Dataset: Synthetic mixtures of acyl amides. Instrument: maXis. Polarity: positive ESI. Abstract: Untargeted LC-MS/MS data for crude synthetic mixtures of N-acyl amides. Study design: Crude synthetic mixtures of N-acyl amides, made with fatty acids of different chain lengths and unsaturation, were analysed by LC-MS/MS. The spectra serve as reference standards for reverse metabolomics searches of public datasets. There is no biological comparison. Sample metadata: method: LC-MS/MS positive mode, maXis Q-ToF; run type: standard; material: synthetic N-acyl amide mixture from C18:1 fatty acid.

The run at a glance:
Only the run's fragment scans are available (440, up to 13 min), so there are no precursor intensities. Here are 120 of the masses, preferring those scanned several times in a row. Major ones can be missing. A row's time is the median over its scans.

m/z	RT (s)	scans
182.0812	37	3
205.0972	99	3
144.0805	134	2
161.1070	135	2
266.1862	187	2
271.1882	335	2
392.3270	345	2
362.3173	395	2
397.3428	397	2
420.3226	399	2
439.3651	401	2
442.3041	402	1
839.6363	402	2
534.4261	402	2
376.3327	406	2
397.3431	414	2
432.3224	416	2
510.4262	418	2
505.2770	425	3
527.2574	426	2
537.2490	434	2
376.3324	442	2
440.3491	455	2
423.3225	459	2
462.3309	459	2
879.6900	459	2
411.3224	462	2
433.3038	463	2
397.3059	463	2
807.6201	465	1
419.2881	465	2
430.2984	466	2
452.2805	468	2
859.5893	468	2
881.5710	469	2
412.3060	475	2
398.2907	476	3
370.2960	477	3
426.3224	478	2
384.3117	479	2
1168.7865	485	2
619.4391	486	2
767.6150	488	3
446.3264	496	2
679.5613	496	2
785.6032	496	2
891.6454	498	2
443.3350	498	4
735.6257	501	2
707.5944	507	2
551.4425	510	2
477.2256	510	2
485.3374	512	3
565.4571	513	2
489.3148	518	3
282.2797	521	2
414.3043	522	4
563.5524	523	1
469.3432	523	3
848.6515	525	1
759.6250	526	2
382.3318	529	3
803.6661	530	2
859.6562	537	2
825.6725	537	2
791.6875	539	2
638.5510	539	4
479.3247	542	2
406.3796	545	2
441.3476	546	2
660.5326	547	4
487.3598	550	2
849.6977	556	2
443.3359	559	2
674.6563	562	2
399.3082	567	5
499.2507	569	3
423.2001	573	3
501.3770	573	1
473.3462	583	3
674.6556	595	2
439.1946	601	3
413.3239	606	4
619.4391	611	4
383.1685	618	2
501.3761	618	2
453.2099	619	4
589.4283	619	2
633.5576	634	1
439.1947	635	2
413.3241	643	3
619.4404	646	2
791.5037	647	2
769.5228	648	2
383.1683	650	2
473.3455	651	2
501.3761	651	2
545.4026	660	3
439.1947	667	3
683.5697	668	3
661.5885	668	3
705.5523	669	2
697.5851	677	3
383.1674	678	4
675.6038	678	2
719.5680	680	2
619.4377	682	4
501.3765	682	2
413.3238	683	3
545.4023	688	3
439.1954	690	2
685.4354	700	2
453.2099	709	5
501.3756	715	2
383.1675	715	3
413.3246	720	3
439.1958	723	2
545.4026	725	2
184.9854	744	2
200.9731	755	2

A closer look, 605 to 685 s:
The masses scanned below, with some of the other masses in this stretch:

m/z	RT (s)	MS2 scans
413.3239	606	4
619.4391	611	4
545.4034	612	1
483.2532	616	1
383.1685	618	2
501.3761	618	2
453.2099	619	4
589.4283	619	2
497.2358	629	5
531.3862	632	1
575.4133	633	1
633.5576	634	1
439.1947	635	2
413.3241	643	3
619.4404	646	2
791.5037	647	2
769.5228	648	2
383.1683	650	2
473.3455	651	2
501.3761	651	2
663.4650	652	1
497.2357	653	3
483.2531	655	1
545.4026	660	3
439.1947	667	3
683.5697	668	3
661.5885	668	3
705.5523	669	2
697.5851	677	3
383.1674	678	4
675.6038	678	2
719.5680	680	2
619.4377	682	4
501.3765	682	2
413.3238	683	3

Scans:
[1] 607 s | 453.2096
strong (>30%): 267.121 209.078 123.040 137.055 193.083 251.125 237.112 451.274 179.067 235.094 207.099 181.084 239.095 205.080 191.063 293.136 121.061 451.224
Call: Likely formula C21H34O9 ([M+Na]+, ion C21H34NaO9+). A better scan would help confirm this.
Fragment ions: 179.067 = C8H12NaO3+ | 193.083 = C9H14NaO3+ | 207.099 = C10H16NaO3+ | 209.078 = C9H14NaO4+ | 235.094 = C11H16NaO4+ | 237.112 = C13H17O4+ | 251.125 = C12H20NaO4+ | 267.121 = C14H19O5+ | 293.136 = C14H22NaO5+

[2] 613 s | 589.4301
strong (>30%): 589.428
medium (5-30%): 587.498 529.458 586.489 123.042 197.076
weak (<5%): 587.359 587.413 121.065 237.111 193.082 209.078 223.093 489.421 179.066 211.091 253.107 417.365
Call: By mass alone: 121.065 C8H9O+.

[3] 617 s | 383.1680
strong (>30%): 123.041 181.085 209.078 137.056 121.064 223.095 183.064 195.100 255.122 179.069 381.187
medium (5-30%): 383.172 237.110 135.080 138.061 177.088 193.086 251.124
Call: Likely formula C17H28O8 ([M+Na]+, ion C17H28NaO8+).
Fragment ions: 121.064 = C8H9O+ | 123.041 = C5H8NaO2+ | 135.080 = C9H11O+ | 137.056 = C6H10NaO2+ | 177.088 = C9H14NaO2+ | 181.085 = C10H13O3+ | 193.086 = C11H13O3+ | 209.078 = C9H14NaO4+ | 223.095 = C12H15O4+ | 237.110 = C11H18NaO4+ | 251.124 = C12H20NaO4+ | 255.122 = C13H19O5+

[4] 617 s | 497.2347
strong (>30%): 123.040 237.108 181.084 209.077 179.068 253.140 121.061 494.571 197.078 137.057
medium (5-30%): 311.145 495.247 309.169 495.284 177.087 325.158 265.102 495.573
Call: Tentative composition C23H38NaO10+. A better scan would help confirm this.
Fragment ions: 137.057 = C6H10NaO2+ | 179.068 = C8H12NaO3+ | 197.078 = C8H14NaO4+ | 209.077 = C9H14NaO4+ | 237.108 = C11H18NaO4+ | 253.140 = C12H22NaO4+ | 265.102 = C21H13+ | 309.169 = C17H25O5+ | 311.145 = C14H24NaO6+

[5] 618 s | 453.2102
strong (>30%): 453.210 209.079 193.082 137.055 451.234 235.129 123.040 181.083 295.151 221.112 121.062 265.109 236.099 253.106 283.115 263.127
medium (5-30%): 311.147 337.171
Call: Tentative composition C21H34NaO9+. A better scan would help confirm this.

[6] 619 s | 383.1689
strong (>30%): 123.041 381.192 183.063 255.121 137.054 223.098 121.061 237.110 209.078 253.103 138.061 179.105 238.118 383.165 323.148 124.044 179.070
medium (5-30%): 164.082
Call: Likely formula C17H28O8 ([M+Na]+, ion C17H28NaO8+). A better scan would help confirm this.
Fragment ions: 123.041 = C5H8NaO2+ | 164.082 = C10H12O2+• | 179.070 = C10H11O3+ | 179.105 = C9H16NaO2+ | 183.063 = C7H12NaO4+ | 209.078 = C9H14NaO4+ | 237.110 = C11H18NaO4+ | 238.118 = C13H18O4+• | 255.121 = C11H20NaO5+ | 323.148 = C17H23O6+ | 383.165 = C17H28NaO8+ (precursor)

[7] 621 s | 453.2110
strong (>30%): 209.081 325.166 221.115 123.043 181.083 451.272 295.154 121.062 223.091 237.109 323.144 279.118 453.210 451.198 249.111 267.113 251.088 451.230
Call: Likely formula C21H34O9 ([M+Na]+, ion C21H34NaO9+). A better scan would help confirm this.
Fragment ions: 121.062 = C6H10NaO+ | 123.043 = C7H7O2+ | 181.083 = C8H14NaO3+ | 209.081 = C11H13O4+ | 237.109 = C11H18NaO4+ | 249.111 = C14H17O4+ | 251.088 = C11H16NaO5+ | 279.118 = C13H20NaO5+ | 295.154 = C16H23O5+ | 453.210 = C21H34NaO9+ (precursor)

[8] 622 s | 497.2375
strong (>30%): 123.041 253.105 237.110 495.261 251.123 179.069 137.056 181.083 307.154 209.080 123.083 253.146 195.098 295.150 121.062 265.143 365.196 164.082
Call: Tentative composition C23H38NaO10+. A better scan would help confirm this.
Fragment ions: 121.062 = C6H10NaO+ | 123.041 = C5H8NaO2+ | 137.056 = C6H10NaO2+ | 179.069 = C10H11O3+ | 181.083 = C8H14NaO3+ | 195.098 = C9H16NaO3+ | 209.080 = C11H13O4+ | 237.110 = C11H18NaO4+ | 265.143 = C15H21O4+ | 295.150 = C14H24NaO5+ | 307.154 = C17H23O5+ | 365.196 = C20H29O6+

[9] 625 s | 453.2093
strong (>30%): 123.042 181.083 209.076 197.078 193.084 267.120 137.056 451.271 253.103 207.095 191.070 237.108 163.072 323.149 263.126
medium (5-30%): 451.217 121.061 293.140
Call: Tentative composition C21H34NaO9+. A better scan would help confirm this.
Fragment ions: 121.061 = C6H10NaO+ | 123.042 = C5H8NaO2+ | 137.056 = C6H10NaO2+ | 163.072 = C8H12NaO2+ | 181.083 = C8H14NaO3+ | 191.070 = C11H11O3+ | 197.078 = C8H14NaO4+ | 237.108 = C11H18NaO4+ | 253.103 = C11H18NaO5+ | 263.126 = C15H19O4+ | 267.120 = C12H20NaO5+ | 323.149 = C17H23O6+

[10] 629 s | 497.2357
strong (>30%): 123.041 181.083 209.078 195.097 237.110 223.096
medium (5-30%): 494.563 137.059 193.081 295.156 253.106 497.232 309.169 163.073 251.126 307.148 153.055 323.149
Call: Tentative composition C23H38NaO10+.
Fragment ions: 123.041 = C5H8NaO2+ | 137.059 = C8H9O2+ | 153.055 = C8H9O3+ | 163.073 = C8H12NaO2+ | 181.083 = C8H14NaO3+ | 209.078 = C9H14NaO4+ | 223.096 = C12H15O4+ | 237.110 = C11H18NaO4+ | 251.126 = C12H20NaO4+ | 253.106 = C13H17O5+ | 309.169 = C17H25O5+ | 323.149 = C17H23O6+ | 497.232 = C23H38NaO10+ (precursor)

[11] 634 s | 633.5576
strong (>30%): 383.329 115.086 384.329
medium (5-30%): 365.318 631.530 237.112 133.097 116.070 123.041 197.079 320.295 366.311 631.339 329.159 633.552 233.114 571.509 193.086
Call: By mass alone: 133.097 C5H13N2O2+, 116.070 C5H10NO2+, 115.086 C5H11N2O+.

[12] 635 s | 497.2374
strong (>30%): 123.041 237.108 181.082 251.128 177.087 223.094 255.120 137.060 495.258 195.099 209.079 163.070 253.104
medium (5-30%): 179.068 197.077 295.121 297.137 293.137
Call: Tentative composition C23H38NaO10+.
Fragment ions: 123.041 = C5H8NaO2+ | 137.060 = C8H9O2+ | 177.087 = C9H14NaO2+ | 179.068 = C8H12NaO3+ | 195.099 = C9H16NaO3+ | 197.077 = C8H14NaO4+ | 209.079 = C11H13O4+ | 223.094 = C10H16NaO4+ | 237.108 = C11H18NaO4+ | 251.128 = C14H19O4+ | 253.104 = C11H18NaO5+ | 255.120 = C11H20NaO5+ | 293.137 = C16H21O5+

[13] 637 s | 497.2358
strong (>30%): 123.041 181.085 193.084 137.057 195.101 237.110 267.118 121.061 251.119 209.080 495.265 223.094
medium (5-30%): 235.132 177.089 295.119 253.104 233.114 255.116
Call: Tentative composition C23H38NaO10+.
Fragment ions: 123.041 = C5H8NaO2+ | 137.057 = C6H10NaO2+ | 181.085 = C10H13O3+ | 193.084 = C11H13O3+ | 195.101 = C11H15O3+ | 209.080 = C11H13O4+ | 223.094 = C10H16NaO4+ | 233.114 = C12H18NaO3+ | 235.132 = C14H19O3+ | 237.110 = C11H18NaO4+ | 253.104 = C11H18NaO5+ | 255.116 = C20H15+

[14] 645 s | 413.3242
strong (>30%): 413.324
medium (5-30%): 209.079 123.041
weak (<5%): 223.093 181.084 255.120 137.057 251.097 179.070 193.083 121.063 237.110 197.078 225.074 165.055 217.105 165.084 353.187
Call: Formula candidates: C22H46NaO5+ 0.09.

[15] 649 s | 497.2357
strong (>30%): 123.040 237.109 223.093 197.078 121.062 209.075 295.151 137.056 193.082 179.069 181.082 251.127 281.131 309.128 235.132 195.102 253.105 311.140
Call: Likely formula C23H38O10 ([M+Na]+, ion C23H38NaO10+).
Fragment ions: 121.062 = C6H10NaO+ | 123.040 = C5H8NaO2+ | 195.102 = C11H15O3+ | 197.078 = C8H14NaO4+ | 223.093 = C10H16NaO4+ | 235.132 = C14H19O3+ | 237.109 = C11H18NaO4+ | 251.127 = C14H19O4+ | 253.105 = C11H18NaO5+ | 295.151 = C14H24NaO5+

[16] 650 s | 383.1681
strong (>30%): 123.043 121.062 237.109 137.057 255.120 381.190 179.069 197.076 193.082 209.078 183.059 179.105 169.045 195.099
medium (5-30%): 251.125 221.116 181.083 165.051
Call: Likely formula C17H28O8 ([M+Na]+, ion C17H28NaO8+).
Fragment ions: 121.062 = C6H10NaO+ | 137.057 = C6H10NaO2+ | 165.051 = C7H10NaO3+ | 179.105 = C9H16NaO2+ | 181.083 = C8H14NaO3+ | 195.099 = C9H16NaO3+ | 209.078 = C9H14NaO4+ | 221.116 = C13H17O3+ | 237.109 = C11H18NaO4+ | 251.125 = C12H20NaO4+ | 255.120 = C11H20NaO5+

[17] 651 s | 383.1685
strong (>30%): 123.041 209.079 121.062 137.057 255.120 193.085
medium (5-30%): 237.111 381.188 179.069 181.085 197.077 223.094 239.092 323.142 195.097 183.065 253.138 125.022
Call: Likely formula C17H28O8 ([M+Na]+, ion C17H28NaO8+).
Fragment ions: 121.062 = C6H10NaO+ | 123.041 = C5H8NaO2+ | 125.022 = C6H5O3+ | 137.057 = C6H10NaO2+ | 179.069 = C10H11O3+ | 181.085 = C10H13O3+ | 183.065 = C9H11O4+ | 193.085 = C11H13O3+ | 197.077 = C8H14NaO4+ | 209.079 = C9H14NaO4+ | 223.094 = C10H16NaO4+ | 237.111 = C13H17O4+ | 255.120 = C11H20NaO5+

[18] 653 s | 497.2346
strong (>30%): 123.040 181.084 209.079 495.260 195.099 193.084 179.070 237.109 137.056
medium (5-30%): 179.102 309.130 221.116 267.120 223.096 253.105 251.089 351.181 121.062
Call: Likely formula C23H38O10 ([M+Na]+, ion C23H38NaO10+). A better scan would help confirm this.
Fragment ions: 121.062 = C6H10NaO+ | 137.056 = C6H10NaO2+ | 179.070 = C10H11O3+ | 193.084 = C9H14NaO3+ | 195.099 = C9H16NaO3+ | 209.079 = C9H14NaO4+ | 221.116 = C13H17O3+ | 223.096 = C12H15O4+ | 237.109 = C11H18NaO4+ | 251.089 = C11H16NaO5+ | 253.105 = C11H18NaO5+ | 267.120 = C12H20NaO5+ | 309.130 = C14H22NaO6+ | 351.181 = C19H27O6+

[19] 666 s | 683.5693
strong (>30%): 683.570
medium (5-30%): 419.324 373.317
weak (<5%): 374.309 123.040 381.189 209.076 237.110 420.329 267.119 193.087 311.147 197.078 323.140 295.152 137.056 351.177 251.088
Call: Composition C41H76N2NaO4+; not identified further. Another ion of the same compound would help confirm this.

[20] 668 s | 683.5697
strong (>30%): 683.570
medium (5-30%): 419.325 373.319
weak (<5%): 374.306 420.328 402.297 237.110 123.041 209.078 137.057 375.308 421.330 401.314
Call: Likely formula C41H76N2O4 ([M+Na]+, ion C41H76N2NaO4+). Another ion of the same compound would help confirm this.
Fragment ions: 123.041 = C5H8NaO2+ | 137.057 = C6H10NaO2+ | 209.078 = C9H14NaO4+ | 237.110 = C11H18NaO4+ | 374.306 = C24H40NO2+ | 402.297 = C23H41NNaO3+ | 683.570 = C41H76N2NaO4+ (precursor)

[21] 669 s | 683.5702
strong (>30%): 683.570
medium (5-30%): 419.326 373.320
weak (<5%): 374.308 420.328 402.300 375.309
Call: Likely formula C41H76N2O4 ([M+Na]+, ion C41H76N2NaO4+). Another ion of the same compound would help confirm this.
Fragment ions: 402.300 = C25H40NO3+ | 683.570 = C41H76N2NaO4+ (precursor)

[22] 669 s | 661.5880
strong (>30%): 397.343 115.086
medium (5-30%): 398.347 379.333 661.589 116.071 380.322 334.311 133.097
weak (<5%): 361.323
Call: Comes out with scan 20, and together they fit one molecule, C41H76N2O4, as [M+Na]+ there and [M+H]+ here. The ion is then C41H77N2O4+.
Chance of each structure for C41H76N2O4 [M+H]+: CCCCCCCCC=CCCCCCCCC(=O)N(C(=O)CCCCCCCC=CCCCCCCCC)C(CCCN)C(=O)O (in silico) 0.09 | CCCCCCCCC=CCCCCCCCC(=O)NCCCC(NC(=O)CCCCCCCC=CCCCCCCCC)C(=O)O (in silico) 0.06 | not listed 0.85
Fragment ions: 115.086 = C5H11N2O+ | 116.071 = C5H10NO2+ | 133.097 = C5H13N2O2+ | 334.311 = C22H40NO+ | 397.343 = C23H45N2O3+ | 661.589 = C41H77N2O4+ (precursor)

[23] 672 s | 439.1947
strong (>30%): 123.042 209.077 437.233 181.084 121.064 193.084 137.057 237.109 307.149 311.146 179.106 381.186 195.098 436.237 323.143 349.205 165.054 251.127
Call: Tentative composition C20H32NaO9+. The call may need more than this one scan.
Fragment ions: 121.064 = C8H9O+ | 137.057 = C6H10NaO2+ | 165.054 = C9H9O3+ | 179.106 = C11H15O2+ | 181.084 = C8H14NaO3+ | 193.084 = C9H14NaO3+ | 195.098 = C9H16NaO3+ | 209.077 = C9H14NaO4+ | 237.109 = C11H18NaO4+ | 251.127 = C14H19O4+ | 311.146 = C14H24NaO6+ | 381.186 = C18H30NaO7+

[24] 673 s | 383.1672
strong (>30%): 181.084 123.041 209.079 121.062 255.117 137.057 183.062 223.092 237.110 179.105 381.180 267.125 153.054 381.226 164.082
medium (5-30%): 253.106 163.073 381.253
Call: Likely formula C17H28O8 ([M+Na]+, ion C17H28NaO8+). A better scan would help confirm this.
Fragment ions: 121.062 = C6H10NaO+ | 123.041 = C5H8NaO2+ | 137.057 = C6H10NaO2+ | 153.054 = C8H9O3+ | 163.073 = C8H12NaO2+ | 164.082 = C10H12O2+• | 181.084 = C8H14NaO3+ | 183.062 = C7H12NaO4+ | 223.092 = C10H16NaO4+ | 253.106 = C13H17O5+

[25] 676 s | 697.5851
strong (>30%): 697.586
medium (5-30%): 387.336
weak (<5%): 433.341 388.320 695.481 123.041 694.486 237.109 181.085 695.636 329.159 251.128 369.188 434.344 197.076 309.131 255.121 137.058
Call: Tentatively 2,6-bis[[(Z)-octadec-9-enoyl]amino]hexanoic acid, CCCCCCCCC=CCCCCCCCC(=O)NCCCCC(NC(=O)CCCCCCCC=CCCCCCCCC)C(=O)O or a related isomer (C42H78N2O4, [M+Na]+). Class: Carboxylic acids and derivatives. Another ion of the same compound would help confirm this.
Fragment ions: 123.041 = C5H8NaO2+ | 137.058 = C8H9O2+ | 181.085 = C10H13O3+ | 237.109 = C11H18NaO4+ | 251.128 = C14H19O4+ | 388.320 = C25H42NO2+ | 697.586 = C42H78N2NaO4+ (precursor)

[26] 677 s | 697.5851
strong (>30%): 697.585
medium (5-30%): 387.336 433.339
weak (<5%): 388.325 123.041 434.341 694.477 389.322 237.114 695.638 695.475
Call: Tentatively 2,6-bis[[(Z)-octadec-9-enoyl]amino]hexanoic acid, CCCCCCCCC=CCCCCCCCC(=O)NCCCCC(NC(=O)CCCCCCCC=CCCCCCCCC)C(=O)O or a related isomer (C42H78N2O4, [M+Na]+). Class: Carboxylic acids and derivatives. Another ion of the same compound would help confirm this.
Fragment ions: 123.041 = C5H8NaO2+ | 433.339 = C24H46N2NaO3+ | 697.585 = C42H78N2NaO4+ (precursor)

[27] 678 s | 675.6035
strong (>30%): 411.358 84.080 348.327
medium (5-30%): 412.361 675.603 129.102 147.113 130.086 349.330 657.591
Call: Comes out with scan 25, and the two masses fit one molecule, C42H78N2O4, as [M+Na]+ there and [M+H]+ here. Tentatively 2,6-bis[[(Z)-octadec-9-enoyl]amino]hexanoic acid, CCCCCCCCC=CCCCCCCCC(=O)NCCCCC(NC(=O)CCCCCCCC=CCCCCCCCC)C(=O)O or a related isomer (C42H78N2O4, [M+H]+). Class: Carboxylic acids and derivatives.
Fragment ions: 84.080 = C5H10N+ | 129.102 = C6H13N2O+ | 130.086 = C6H12NO2+ | 147.113 = C6H15N2O2+ | 411.358 = C24H47N2O3+ | 657.591 = C42H77N2O3+ | 675.603 = C42H79N2O4+ (precursor)

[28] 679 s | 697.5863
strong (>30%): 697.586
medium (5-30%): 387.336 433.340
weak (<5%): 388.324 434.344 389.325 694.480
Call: Tentatively 2,6-bis[[(Z)-octadec-9-enoyl]amino]hexanoic acid, CCCCCCCCC=CCCCCCCCC(=O)NCCCCC(NC(=O)CCCCCCCC=CCCCCCCCC)C(=O)O or a related isomer (C42H78N2O4, [M+Na]+). Class: Carboxylic acids and derivatives. Another ion of the same compound would help confirm this.

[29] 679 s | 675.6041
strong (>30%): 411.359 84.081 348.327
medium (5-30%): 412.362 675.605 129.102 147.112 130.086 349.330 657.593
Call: Comes out with scan 25, and the two masses fit one molecule, C42H78N2O4, as [M+Na]+ there and [M+H]+ here. So this ion is probably C42H79N2O4+.

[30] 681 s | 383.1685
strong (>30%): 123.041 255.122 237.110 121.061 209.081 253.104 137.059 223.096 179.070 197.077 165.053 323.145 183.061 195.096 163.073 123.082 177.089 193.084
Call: Likely formula C17H28O8 ([M+Na]+, ion C17H28NaO8+).
Fragment ions: 121.061 = C6H10NaO+ | 123.041 = C5H8NaO2+ | 137.059 = C8H9O2+ | 163.073 = C8H12NaO2+ | 165.053 = C7H10NaO3+ | 177.089 = C9H14NaO2+ | 179.070 = C10H11O3+ | 209.081 = C11H13O4+ | 223.096 = C12H15O4+ | 237.110 = C13H17O4+ | 253.104 = C11H18NaO5+ | 255.122 = C13H19O5+ | 323.145 = C15H24NaO6+

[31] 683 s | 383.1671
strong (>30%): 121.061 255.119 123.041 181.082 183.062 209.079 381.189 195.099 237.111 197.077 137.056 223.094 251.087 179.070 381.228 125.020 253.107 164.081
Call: Likely formula C17H28O8 ([M+Na]+, ion C17H28NaO8+).
Fragment ions: 121.061 = C6H10NaO+ | 123.041 = C5H8NaO2+ | 125.020 = C4H6NaO3+ | 137.056 = C6H10NaO2+ | 179.070 = C10H11O3+ | 183.062 = C7H12NaO4+ | 195.099 = C9H16NaO3+ | 209.079 = C9H14NaO4+ | 223.094 = C10H16NaO4+ | 237.111 = C13H17O4+ | 251.087 = C11H16NaO5+ | 253.107 = C13H17O5+ | 255.119 = C11H20NaO5+

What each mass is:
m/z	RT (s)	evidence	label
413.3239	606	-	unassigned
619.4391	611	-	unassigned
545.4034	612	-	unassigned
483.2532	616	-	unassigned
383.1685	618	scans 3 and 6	probably C17H28O8 [M+Na]+
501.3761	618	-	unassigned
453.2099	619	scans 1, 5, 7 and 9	probably C21H34O9 [M+Na]+
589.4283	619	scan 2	unassigned
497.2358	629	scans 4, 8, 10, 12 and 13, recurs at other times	tentatively C23H38NaO10+ (perhaps background, or a peak's tail)
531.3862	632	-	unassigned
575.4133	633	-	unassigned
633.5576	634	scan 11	unassigned
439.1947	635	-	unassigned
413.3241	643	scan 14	unassigned
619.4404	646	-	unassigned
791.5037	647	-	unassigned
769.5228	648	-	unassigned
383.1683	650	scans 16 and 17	probably C17H28O8 [M+Na]+
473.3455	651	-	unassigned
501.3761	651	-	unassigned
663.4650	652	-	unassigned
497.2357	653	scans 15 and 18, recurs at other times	probably C23H38O10 [M+Na]+ (perhaps background, or a peak's tail)
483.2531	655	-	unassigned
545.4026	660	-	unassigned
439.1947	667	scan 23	tentatively C20H32NaO9+
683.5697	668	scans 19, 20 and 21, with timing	probably [M+Na]+ of the molecule that gives 661.5885 (C41H76N2O4)
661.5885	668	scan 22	probably C41H76N2O4 [M+H]+
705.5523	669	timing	probably [M+2Na-H]+ of the molecule that gives 661.5885 (C41H76N2O4)
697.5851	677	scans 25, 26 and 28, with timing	probably [M+Na]+ of the molecule that gives 675.6038 (C42H78N2O4)
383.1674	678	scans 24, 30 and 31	probably C17H28O8 [M+Na]+
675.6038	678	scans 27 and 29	tentatively 2,6-bis[[(Z)-octadec-9-enoyl]amino]hexanoic acid or an isomer, C42H78N2O4 [M+H]+
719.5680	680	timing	probably [M+2Na-H]+ of the molecule that gives 675.6038 (C42H78N2O4)
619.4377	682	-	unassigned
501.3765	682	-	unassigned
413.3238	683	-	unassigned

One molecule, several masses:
- At 668 s, 3 masses probably come from one molecule, C41H76N2O4: 661.5885 [M+H]+, 683.5697 [M+Na]+ and 705.5523 [M+2Na-H]+.
- At 678 s, 3 masses probably come from one molecule, tentatively 2,6-bis[[(Z)-octadec-9-enoyl]amino]hexanoic acid or an isomer (C42H78N2O4): 675.6038 [M+H]+, 697.5851 [M+Na]+ and 719.5680 [M+2Na-H]+.